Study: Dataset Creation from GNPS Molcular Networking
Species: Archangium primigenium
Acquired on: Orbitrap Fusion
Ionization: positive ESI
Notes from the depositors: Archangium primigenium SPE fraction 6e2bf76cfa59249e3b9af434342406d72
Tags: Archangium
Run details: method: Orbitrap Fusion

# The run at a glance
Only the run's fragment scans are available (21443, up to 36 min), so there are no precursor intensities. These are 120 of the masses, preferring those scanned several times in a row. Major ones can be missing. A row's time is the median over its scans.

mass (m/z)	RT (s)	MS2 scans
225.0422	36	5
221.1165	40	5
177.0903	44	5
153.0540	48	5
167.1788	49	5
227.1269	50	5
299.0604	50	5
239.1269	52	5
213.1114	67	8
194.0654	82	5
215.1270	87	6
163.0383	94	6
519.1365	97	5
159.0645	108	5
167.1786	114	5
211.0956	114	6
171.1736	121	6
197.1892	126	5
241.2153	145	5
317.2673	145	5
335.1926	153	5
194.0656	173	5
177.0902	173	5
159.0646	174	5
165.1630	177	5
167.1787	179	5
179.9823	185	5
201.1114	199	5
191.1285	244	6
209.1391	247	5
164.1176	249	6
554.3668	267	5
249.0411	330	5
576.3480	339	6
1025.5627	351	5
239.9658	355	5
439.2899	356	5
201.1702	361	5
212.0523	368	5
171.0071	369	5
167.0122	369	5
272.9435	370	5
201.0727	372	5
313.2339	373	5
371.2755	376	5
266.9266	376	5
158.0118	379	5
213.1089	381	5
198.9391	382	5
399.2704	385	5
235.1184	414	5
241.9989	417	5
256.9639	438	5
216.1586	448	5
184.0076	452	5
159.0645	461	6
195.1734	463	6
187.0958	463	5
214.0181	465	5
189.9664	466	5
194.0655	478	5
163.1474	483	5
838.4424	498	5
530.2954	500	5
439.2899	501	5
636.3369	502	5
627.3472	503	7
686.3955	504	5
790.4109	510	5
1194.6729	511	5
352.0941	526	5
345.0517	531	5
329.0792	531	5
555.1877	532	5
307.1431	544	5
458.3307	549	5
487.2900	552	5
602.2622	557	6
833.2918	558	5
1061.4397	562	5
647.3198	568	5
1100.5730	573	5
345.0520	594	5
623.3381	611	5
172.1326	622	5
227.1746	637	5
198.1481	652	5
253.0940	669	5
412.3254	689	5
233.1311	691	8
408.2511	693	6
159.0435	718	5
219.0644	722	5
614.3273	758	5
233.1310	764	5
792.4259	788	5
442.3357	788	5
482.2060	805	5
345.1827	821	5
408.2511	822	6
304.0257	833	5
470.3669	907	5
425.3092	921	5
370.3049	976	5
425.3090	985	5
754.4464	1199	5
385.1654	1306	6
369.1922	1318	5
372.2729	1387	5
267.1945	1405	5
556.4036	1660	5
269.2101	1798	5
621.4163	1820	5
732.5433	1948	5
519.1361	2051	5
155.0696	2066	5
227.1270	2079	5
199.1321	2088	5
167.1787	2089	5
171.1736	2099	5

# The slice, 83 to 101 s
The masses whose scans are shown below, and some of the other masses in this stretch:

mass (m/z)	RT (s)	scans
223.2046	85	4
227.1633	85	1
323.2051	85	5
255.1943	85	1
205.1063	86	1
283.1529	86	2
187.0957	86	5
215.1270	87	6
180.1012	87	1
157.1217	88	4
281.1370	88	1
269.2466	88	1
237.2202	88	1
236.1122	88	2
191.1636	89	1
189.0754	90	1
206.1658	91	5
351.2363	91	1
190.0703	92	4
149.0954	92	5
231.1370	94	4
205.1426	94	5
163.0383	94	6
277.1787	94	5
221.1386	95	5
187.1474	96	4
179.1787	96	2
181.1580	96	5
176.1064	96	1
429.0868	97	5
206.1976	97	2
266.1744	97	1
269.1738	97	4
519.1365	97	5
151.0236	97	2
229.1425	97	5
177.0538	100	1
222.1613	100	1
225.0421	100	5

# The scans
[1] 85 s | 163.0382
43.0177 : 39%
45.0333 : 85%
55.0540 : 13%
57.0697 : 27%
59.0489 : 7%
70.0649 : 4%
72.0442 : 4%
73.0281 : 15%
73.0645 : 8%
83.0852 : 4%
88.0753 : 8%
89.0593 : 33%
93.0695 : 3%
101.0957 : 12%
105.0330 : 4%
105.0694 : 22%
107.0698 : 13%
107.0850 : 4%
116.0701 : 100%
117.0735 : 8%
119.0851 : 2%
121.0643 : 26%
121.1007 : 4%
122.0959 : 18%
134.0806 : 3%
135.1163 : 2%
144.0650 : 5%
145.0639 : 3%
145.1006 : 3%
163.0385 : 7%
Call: Tentative composition C9H7O3+. This spectrum alone may not be enough to confirm it. Much of the strong signal is not assigned to this ion.

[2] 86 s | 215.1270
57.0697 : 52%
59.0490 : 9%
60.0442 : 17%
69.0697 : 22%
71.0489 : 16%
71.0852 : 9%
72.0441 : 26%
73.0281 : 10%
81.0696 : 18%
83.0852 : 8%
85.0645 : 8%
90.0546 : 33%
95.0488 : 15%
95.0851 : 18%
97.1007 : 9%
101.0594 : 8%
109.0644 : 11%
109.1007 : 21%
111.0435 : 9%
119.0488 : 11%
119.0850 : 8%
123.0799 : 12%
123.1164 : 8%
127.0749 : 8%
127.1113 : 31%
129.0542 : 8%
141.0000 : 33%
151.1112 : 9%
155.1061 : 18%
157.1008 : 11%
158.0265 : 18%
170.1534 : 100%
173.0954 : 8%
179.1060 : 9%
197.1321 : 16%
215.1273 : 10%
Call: Ion C11H19O4+, likely [M+H]+ of C11H18O4; structure open.

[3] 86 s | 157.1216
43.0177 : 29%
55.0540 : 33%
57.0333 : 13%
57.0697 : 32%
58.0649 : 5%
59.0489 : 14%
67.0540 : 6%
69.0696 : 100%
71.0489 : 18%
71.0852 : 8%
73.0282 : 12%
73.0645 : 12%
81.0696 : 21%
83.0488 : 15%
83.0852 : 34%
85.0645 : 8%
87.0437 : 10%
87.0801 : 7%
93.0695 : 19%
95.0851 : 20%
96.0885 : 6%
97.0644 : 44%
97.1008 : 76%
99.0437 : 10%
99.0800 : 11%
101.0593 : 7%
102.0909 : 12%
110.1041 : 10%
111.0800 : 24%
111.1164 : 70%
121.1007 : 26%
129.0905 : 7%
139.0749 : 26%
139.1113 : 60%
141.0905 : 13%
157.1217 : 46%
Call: Ion C9H17O2+, likely [M+H]+ of C9H16O2; structure open. Estimated probability 0.99.
Peak formulas, by exact mass:
- m/z 157.1217 precursor
- m/z 141.0905 C8H13O2+ (CH4 lost)
- m/z 139.1113 C9H15O+ (H2O lost)
- m/z 129.0905 C7H13O2+ (C2H4 lost)
- m/z 121.1007 C9H13+ (2 H2O lost)
- m/z 111.1164 C8H15+ (CH2O2 lost)
- m/z 111.0800 C7H11O+ (C2H6O lost)
- m/z 101.0593 C5H9O2+ (C4H8 lost)
- m/z 99.0800 C6H11O+ (C3H6O lost)
- m/z 99.0437 C5H7O2+ (C4H10 lost)
- m/z 97.1008 C7H13+ (C2H4O2 lost)
- m/z 97.0644 C6H9O+ (C3H8O lost)
- m/z 95.0851 C7H11+ (C2H6O2 lost)
- m/z 93.0695 C7H9+
- m/z 87.0801 C5H11O+ (C4H6O lost)
- m/z 87.0437 C4H7O2+ (C5H10 lost)
- m/z 85.0645 C5H9O+ (C4H8O lost)
- m/z 83.0852 C6H11+ (C3H6O2 lost)
- m/z 83.0488 C5H7O+ (C4H10O lost)
- m/z 81.0696 C6H9+ (C3H8O2 lost)
- m/z 73.0645 C4H9O+ (C5H8O lost)
- m/z 73.0282 C3H5O2+ (C6H12 lost)
- m/z 71.0852 C5H11+ (C4H6O2 lost)
- m/z 71.0489 C4H7O+ (C5H10O lost)
- m/z 69.0696 C5H9+ (C4H8O2 lost)
- m/z 67.0540 C5H7+ (C4H10O2 lost)
- m/z 59.0489 C3H7O+ (C6H10O lost)
- m/z 57.0697 C4H9+
- m/z 57.0333 C3H5O+
- m/z 55.0540 C4H7+
- m/z 43.0177 C2H3O+

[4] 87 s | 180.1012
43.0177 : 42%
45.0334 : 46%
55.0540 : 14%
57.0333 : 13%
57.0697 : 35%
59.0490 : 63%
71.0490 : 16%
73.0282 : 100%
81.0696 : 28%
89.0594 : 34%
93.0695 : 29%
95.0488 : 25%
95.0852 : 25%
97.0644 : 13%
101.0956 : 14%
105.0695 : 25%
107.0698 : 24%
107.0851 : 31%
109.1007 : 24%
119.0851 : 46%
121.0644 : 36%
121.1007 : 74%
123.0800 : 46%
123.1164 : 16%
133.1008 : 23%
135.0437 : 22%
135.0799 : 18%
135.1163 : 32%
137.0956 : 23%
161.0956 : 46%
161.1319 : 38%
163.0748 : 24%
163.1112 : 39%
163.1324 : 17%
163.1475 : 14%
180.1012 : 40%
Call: The ion is C10H14NO2+. Estimated probability 0.99.
Peak formulas, by exact mass:
- m/z 180.1012 precursor
- m/z 163.0748 C10H11O2+ (NH3 lost)
- m/z 137.0956 C9H13O+ (HNCO lost)
- m/z 135.0799 C9H11O+ (CH3NO lost)
- m/z 135.0437 C8H7O2+ (C2H7N lost)
- m/z 123.0800 C8H11O+ (C2H3NO lost)
- m/z 121.1007 C9H13+ (CHNO2 lost)
- m/z 121.0644 C8H9O+ (C2H5NO lost)
- m/z 119.0851 C9H11+ (CH3NO2 lost)
- m/z 109.1007 C8H13+ (C2HNO2 lost)
- m/z 107.0851 C8H11+ (C2H3NO2 lost)
- m/z 105.0695 C8H9+ (C2H5NO2 lost)
- m/z 97.0644 C6H9O+ (C4H5NO lost)
- m/z 95.0852 C7H11+ (C3H3NO2 lost)
- m/z 95.0488 C6H7O+ (C4H7NO lost)
- m/z 93.0695 C7H9+ (C3H5NO2 lost)
- m/z 81.0696 C6H9+ (C4H5NO2 lost)
- m/z 73.0282 C3H5O2+
- m/z 71.0490 C4H7O+
- m/z 59.0490 C3H7O+
- m/z 57.0697 C4H9+
- m/z 57.0333 C3H5O+
- m/z 55.0540 C4H7+
- m/z 45.0334 C2H5O+
- m/z 43.0177 C2H3O+

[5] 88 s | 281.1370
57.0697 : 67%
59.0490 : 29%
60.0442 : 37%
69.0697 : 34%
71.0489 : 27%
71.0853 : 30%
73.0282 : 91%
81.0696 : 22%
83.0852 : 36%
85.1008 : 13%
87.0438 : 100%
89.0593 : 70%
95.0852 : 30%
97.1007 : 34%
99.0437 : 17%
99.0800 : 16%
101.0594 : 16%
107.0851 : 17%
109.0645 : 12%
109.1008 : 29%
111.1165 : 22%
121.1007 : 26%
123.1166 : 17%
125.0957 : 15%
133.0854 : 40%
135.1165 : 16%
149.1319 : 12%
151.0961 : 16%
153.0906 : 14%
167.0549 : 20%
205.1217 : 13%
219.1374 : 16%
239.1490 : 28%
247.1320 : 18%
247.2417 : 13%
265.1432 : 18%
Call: The ion is C15H21O5+. Estimated probability 0.99.
Peak formulas, by exact mass:
- m/z 219.1374 C14H19O2+ (CH2O3 lost)
- m/z 205.1217 C13H17O2+ (C2H4O3 lost)
- m/z 153.0906 C9H13O2+
- m/z 151.0961 C6H15O4+
- m/z 149.1319 C11H17+
- m/z 135.1165 C10H15+
- m/z 133.0854 C6H13O3+
- m/z 125.0957 C8H13O+
- m/z 123.1166 C9H15+
- m/z 121.1007 C9H13+
- m/z 111.1165 C8H15+
- m/z 109.1008 C8H13+
- m/z 109.0645 C7H9O+
- m/z 107.0851 C8H11+
- m/z 101.0594 C5H9O2+
- m/z 99.0800 C6H11O+
- m/z 99.0437 C5H7O2+
- m/z 97.1007 C7H13+
- m/z 95.0852 C7H11+
- m/z 89.0593 C4H9O2+
- m/z 87.0438 C4H7O2+
- m/z 85.1008 C6H13+
- m/z 83.0852 C6H11+
- m/z 81.0696 C6H9+
- m/z 73.0282 C3H5O2+
- m/z 71.0853 C5H11+
- m/z 71.0489 C4H7O+
- m/z 69.0697 C5H9+
- m/z 59.0490 C3H7O+
- m/z 57.0697 C4H9+

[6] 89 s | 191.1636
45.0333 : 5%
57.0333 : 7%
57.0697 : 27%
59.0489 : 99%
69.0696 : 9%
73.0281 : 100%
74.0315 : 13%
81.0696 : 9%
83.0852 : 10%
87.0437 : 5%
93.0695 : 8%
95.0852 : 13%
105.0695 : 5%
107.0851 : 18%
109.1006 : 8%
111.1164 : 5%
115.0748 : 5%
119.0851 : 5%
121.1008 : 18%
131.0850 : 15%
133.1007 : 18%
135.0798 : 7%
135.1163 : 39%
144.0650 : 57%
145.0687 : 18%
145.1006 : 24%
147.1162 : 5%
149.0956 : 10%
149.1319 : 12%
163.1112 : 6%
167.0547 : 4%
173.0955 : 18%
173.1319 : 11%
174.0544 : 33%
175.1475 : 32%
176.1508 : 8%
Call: Tentative composition C10H23O3+.

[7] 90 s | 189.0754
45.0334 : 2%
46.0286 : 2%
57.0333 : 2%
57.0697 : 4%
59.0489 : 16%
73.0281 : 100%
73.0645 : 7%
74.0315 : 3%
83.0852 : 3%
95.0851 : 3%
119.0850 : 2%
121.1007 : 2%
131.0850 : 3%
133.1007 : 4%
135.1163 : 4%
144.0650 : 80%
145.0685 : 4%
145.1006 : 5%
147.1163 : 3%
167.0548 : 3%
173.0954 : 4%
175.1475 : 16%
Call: Low-mass fragments fit 144.0650 C6H10NO3+, 73.0645 C4H9O+, 73.0281 C3H5O2+, 59.0489 C3H7O+.

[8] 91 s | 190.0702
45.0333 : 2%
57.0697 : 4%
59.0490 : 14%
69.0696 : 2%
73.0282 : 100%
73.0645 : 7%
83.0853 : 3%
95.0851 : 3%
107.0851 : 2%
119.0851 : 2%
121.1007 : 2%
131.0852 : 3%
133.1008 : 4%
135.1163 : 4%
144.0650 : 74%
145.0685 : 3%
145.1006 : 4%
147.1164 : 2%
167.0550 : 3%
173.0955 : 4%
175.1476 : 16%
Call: Ion C7H12NO5+, likely [M+H]+ of C7H11NO5; structure open. Estimated probability 0.95. Class: Carboxylic acids and derivatives.
Peak formulas, by exact mass:
- m/z 144.0650 C6H10NO3+ (CH2O2 lost)
- m/z 73.0645 C4H9O+
- m/z 73.0282 C3H5O2+
- m/z 59.0490 C3H7O+
- m/z 57.0697 C4H9+

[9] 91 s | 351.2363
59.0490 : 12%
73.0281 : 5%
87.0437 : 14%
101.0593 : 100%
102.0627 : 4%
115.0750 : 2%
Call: Ion C17H35O7+, likely [M+H]+ of C17H34O7; structure open. Estimated probability 0.77.
Peak formulas, by exact mass:
- m/z 101.0593 C5H9O2+
- m/z 87.0437 C4H7O2+
- m/z 73.0281 C3H5O2+
- m/z 59.0490 C3H7O+

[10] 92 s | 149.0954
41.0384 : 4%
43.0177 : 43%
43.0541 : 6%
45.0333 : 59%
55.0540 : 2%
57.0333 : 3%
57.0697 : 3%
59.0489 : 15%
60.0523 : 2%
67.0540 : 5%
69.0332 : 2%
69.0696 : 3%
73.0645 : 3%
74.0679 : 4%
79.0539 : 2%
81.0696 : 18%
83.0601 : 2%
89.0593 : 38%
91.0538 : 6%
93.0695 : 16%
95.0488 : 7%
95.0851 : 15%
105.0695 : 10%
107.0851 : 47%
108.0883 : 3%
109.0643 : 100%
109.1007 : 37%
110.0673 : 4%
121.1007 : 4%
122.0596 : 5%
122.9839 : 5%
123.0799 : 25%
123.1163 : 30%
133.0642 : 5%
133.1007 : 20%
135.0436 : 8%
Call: The ion is C10H13O+. Estimated probability 1.00.
Peak formulas, by exact mass:
- m/z 133.0642 C9H9O+ (CH4 lost)
- m/z 123.0799 C8H11O+ (C2H2 lost)
- m/z 121.1007 C9H13+ (CO lost)
- m/z 109.0643 C7H9O+ (C3H4 lost)
- m/z 107.0851 C8H11+ (C2H2O lost)
- m/z 105.0695 C8H9+ (C2H4O lost)
- m/z 95.0851 C7H11+ (C3H2O lost)
- m/z 95.0488 C6H7O+ (C4H6 lost)
- m/z 93.0695 C7H9+ (C3H4O lost)
- m/z 91.0538 C7H7+ (C3H6O lost)
- m/z 81.0696 C6H9+ (C4H4O lost)
- m/z 67.0540 C5H7+ (C5H6O lost)
- m/z 59.0489 C3H7O+ (C7H6 lost)
- m/z 45.0333 C2H5O+
- m/z 43.0541 C3H7+
- m/z 43.0177 C2H3O+

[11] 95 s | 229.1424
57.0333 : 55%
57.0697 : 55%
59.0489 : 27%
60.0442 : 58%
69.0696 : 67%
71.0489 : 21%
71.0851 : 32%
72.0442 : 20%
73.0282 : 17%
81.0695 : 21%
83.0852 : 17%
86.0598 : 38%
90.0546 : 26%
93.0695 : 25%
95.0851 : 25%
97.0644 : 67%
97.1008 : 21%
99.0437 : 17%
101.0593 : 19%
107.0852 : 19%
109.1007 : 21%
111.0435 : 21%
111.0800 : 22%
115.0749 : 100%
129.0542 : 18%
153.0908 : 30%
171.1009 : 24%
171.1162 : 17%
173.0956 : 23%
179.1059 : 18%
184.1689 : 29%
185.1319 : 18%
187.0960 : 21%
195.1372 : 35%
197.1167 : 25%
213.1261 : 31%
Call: Tentative composition C12H21O4+. Estimated probability 0.87.
Peak formulas, by exact mass:
- m/z 197.1167 C11H17O3+ (CH4O lost)
- m/z 187.0960 C9H15O4+ (C3H6 lost)
- m/z 179.1059 C11H15O2+
- m/z 171.1009 C9H15O3+ (C3H6O lost)
- m/z 153.0908 C9H13O2+ (C3H8O2 lost)
- m/z 129.0542 C6H9O3+
- m/z 115.0749 C6H11O2+
- m/z 111.0800 C7H11O+
- m/z 111.0435 C6H7O2+
- m/z 109.1007 C8H13+
- m/z 107.0852 C8H11+
- m/z 101.0593 C5H9O2+
- m/z 99.0437 C5H7O2+
- m/z 97.1008 C7H13+
- m/z 97.0644 C6H9O+
- m/z 95.0851 C7H11+
- m/z 93.0695 C7H9+
- m/z 83.0852 C6H11+
- m/z 81.0695 C6H9+
- m/z 73.0282 C3H5O2+
- m/z 71.0851 C5H11+
- m/z 71.0489 C4H7O+
- m/z 69.0696 C5H9+
- m/z 59.0489 C3H7O+
- m/z 57.0697 C4H9+
- m/z 57.0333 C3H5O+

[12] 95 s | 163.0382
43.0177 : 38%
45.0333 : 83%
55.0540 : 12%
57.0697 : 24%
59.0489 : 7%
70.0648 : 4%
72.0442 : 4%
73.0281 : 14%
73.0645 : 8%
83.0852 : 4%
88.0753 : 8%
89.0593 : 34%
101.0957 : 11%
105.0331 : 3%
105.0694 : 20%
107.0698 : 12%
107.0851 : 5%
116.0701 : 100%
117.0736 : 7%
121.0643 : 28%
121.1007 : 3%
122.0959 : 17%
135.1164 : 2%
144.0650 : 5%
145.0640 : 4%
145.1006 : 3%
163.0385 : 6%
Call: Tentative composition C9H7O3+. This spectrum alone may not be enough to confirm it. Much of the strong signal is not assigned to this ion.

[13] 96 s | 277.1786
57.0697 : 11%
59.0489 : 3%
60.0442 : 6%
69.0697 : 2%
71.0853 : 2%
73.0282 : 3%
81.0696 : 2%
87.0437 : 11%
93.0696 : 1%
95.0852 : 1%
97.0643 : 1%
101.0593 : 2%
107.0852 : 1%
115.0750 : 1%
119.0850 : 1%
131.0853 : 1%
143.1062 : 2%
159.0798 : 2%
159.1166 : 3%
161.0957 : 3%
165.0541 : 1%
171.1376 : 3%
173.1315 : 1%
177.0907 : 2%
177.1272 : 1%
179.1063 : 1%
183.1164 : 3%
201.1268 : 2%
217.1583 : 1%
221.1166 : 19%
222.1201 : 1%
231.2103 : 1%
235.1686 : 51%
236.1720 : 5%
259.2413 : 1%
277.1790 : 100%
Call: The ion is C17H25O3+. Estimated probability 0.99.
Peak formulas, by exact mass:
- m/z 277.1790 precursor
- m/z 235.1686 C15H23O2+ (C2H2O lost)
- m/z 221.1166 C13H17O3+ (C4H8 lost)
- m/z 201.1268 C14H17O+ (C3H8O2 lost)
- m/z 183.1164 C14H15+
- m/z 171.1376 C10H19O2+
- m/z 161.0957 C11H13O+
- m/z 159.1166 C12H15+
- m/z 87.0437 C4H7O2+
- m/z 81.0696 C6H9+
- m/z 73.0282 C3H5O2+
- m/z 59.0489 C3H7O+
- m/z 57.0697 C4H9+

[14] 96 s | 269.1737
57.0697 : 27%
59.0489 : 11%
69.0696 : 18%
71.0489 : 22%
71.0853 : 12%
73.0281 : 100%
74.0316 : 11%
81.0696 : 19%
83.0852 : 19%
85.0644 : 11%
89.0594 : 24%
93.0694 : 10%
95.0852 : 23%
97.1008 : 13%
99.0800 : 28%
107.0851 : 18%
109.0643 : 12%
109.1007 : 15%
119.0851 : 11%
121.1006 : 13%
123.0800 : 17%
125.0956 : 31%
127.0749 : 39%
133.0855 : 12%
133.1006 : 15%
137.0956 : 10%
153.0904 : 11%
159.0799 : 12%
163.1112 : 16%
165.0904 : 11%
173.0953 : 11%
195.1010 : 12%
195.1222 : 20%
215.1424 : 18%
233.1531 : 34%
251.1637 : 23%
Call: Ion C15H25O4+, likely [M+H]+ of C15H24O4; structure open. Estimated probability 0.92.
Peak formulas, by exact mass:
- m/z 251.1637 C15H23O3+ (H2O lost)
- m/z 233.1531 C15H21O2+ (2 H2O lost)
- m/z 215.1424 C15H19O+ (3 H2O lost)
- m/z 195.1010 C11H15O3+ (C4H10O lost)
- m/z 173.0953 C12H13O+
- m/z 165.0904 C10H13O2+
- m/z 163.1112 C11H15O+
- m/z 153.0904 C9H13O2+
- m/z 137.0956 C9H13O+
- m/z 133.1006 C10H13+
- m/z 127.0749 C7H11O2+
- m/z 125.0956 C8H13O+
- m/z 123.0800 C8H11O+
- m/z 121.1006 C9H13+
- m/z 119.0851 C9H11+
- m/z 109.1007 C8H13+
- m/z 109.0643 C7H9O+
- m/z 107.0851 C8H11+
- m/z 99.0800 C6H11O+
- m/z 97.1008 C7H13+
- m/z 95.0852 C7H11+
- m/z 93.0694 C7H9+
- m/z 85.0644 C5H9O+
- m/z 83.0852 C6H11+
- m/z 81.0696 C6H9+
- m/z 73.0281 C3H5O2+
- m/z 71.0853 C5H11+
- m/z 71.0489 C4H7O+
- m/z 69.0696 C5H9+
- m/z 59.0489 C3H7O+
- m/z 57.0697 C4H9+

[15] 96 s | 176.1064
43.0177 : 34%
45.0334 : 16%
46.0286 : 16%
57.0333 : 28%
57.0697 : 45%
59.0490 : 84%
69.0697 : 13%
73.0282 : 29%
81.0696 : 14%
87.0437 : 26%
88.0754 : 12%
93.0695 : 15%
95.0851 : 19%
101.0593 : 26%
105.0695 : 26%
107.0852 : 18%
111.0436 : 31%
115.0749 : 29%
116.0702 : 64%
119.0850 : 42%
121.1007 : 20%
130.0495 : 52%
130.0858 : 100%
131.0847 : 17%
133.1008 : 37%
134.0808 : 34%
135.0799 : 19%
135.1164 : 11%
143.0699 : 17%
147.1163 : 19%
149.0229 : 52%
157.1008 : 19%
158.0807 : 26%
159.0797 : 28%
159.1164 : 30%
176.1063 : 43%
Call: Tentative composition C11H14NO+. This spectrum alone may not be enough to confirm it.

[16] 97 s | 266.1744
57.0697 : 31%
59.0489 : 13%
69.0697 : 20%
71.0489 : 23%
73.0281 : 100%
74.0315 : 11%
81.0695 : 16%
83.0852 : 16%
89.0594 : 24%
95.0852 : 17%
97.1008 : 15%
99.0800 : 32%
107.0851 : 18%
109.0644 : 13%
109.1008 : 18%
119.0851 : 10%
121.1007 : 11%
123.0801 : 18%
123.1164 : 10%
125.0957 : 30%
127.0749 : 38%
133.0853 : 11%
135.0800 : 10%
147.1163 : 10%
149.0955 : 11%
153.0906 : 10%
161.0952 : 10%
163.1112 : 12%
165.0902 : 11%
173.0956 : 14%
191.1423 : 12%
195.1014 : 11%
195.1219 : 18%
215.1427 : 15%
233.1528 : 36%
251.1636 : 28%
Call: Tentative composition C15H24NO3+. Estimated probability 0.66.
Peak formulas, by exact mass:
- m/z 195.1014 C11H15O3+ (C4H9N lost)
- m/z 191.1423 C13H19O+ (C2H5NO2 lost)
- m/z 173.0956 C12H13O+
- m/z 165.0902 C10H13O2+
- m/z 163.1112 C11H15O+
- m/z 161.0952 C11H13O+
- m/z 153.0906 C9H13O2+
- m/z 149.0955 C10H13O+
- m/z 147.1163 C11H15+
- m/z 135.0800 C9H11O+
- m/z 127.0749 C7H11O2+
- m/z 125.0957 C8H13O+
- m/z 123.1164 C9H15+
- m/z 123.0801 C8H11O+
- m/z 121.1007 C9H13+
- m/z 119.0851 C9H11+
- m/z 109.1008 C8H13+
- m/z 109.0644 C7H9O+
- m/z 107.0851 C8H11+
- m/z 99.0800 C6H11O+
- m/z 97.1008 C7H13+
- m/z 95.0852 C7H11+
- m/z 83.0852 C6H11+
- m/z 81.0695 C6H9+
- m/z 73.0281 C3H5O2+
- m/z 71.0489 C4H7O+
- m/z 69.0697 C5H9+
- m/z 59.0489 C3H7O+
- m/z 57.0697 C4H9+

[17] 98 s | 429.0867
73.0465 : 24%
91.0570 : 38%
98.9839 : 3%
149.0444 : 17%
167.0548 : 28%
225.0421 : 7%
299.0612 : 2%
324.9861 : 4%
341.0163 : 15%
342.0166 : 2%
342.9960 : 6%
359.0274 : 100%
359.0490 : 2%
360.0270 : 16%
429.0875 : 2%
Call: Likely siloxane background ion. Estimated probability 0.95.

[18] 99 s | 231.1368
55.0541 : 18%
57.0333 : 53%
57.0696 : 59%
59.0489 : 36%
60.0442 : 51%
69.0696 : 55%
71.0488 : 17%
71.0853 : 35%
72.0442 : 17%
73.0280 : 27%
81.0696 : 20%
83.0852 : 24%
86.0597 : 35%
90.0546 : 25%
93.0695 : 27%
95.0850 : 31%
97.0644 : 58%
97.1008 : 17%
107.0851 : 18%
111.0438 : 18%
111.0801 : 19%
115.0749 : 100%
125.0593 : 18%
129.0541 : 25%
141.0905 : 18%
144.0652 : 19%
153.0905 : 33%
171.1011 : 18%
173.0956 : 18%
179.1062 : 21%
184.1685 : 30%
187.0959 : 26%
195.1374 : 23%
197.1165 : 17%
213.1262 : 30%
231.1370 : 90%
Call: The ion is C15H19O2+. Estimated probability 1.00.
Peak formulas, by exact mass:
- m/z 231.1370 precursor
- m/z 213.1262 C15H17O+ (H2O lost)
- m/z 179.1062 C11H15O2+ (C4H4 lost)
- m/z 173.0956 C12H13O+ (C3H6O lost)
- m/z 153.0905 C9H13O2+ (C6H6 lost)
- m/z 141.0905 C8H13O2+ (C7H6 lost)
- m/z 125.0593 C7H9O2+
- m/z 115.0749 C6H11O2+
- m/z 111.0801 C7H11O+
- m/z 111.0438 C6H7O2+
- m/z 107.0851 C8H11+
- m/z 97.1008 C7H13+
- m/z 97.0644 C6H9O+
- m/z 95.0850 C7H11+
- m/z 93.0695 C7H9+
- m/z 83.0852 C6H11+
- m/z 81.0696 C6H9+
- m/z 73.0280 C3H5O2+
- m/z 71.0853 C5H11+
- m/z 71.0488 C4H7O+
- m/z 69.0696 C5H9+
- m/z 59.0489 C3H7O+
- m/z 57.0696 C4H9+
- m/z 57.0333 C3H5O+
- m/z 55.0541 C4H7+

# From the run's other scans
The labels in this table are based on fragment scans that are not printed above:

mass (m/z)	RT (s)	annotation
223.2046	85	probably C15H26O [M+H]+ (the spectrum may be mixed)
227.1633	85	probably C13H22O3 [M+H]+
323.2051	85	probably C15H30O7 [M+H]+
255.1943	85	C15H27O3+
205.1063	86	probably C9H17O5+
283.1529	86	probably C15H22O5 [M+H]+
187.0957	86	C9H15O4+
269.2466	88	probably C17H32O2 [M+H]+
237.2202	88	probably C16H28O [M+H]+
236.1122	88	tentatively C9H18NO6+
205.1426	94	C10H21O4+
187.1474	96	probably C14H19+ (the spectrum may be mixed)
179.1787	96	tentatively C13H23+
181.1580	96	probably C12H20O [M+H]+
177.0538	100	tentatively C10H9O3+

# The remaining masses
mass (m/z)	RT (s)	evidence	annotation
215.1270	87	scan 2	probably C11H18O4 [M+H]+
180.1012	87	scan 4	C10H14NO2+
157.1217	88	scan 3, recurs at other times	probably C9H16O2 [M+H]+ (perhaps background, or a peak's tail)
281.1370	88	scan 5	C15H21O5+
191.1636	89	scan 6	tentatively C10H23O3+
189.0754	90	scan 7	not assigned
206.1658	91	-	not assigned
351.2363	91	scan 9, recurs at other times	probably C17H34O7 [M+H]+ (perhaps background, or a peak's tail)
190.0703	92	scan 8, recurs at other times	probably C7H11NO5 [M+H]+ (perhaps background, or a peak's tail)
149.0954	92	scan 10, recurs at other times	C10H13O+ (perhaps background, or a peak's tail)
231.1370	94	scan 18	C15H19O2+
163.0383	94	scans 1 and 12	tentatively C9H7O3+ (the spectrum may be mixed)
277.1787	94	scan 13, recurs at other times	C17H25O3+ (perhaps background, or a peak's tail)
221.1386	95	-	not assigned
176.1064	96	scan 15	tentatively C11H14NO+
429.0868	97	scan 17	probably a siloxane background ion
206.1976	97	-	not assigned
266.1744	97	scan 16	tentatively C15H24NO3+
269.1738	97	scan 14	probably C15H24O4 [M+H]+
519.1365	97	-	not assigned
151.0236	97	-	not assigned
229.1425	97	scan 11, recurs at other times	tentatively C12H21O4+ (perhaps background, or a peak's tail)
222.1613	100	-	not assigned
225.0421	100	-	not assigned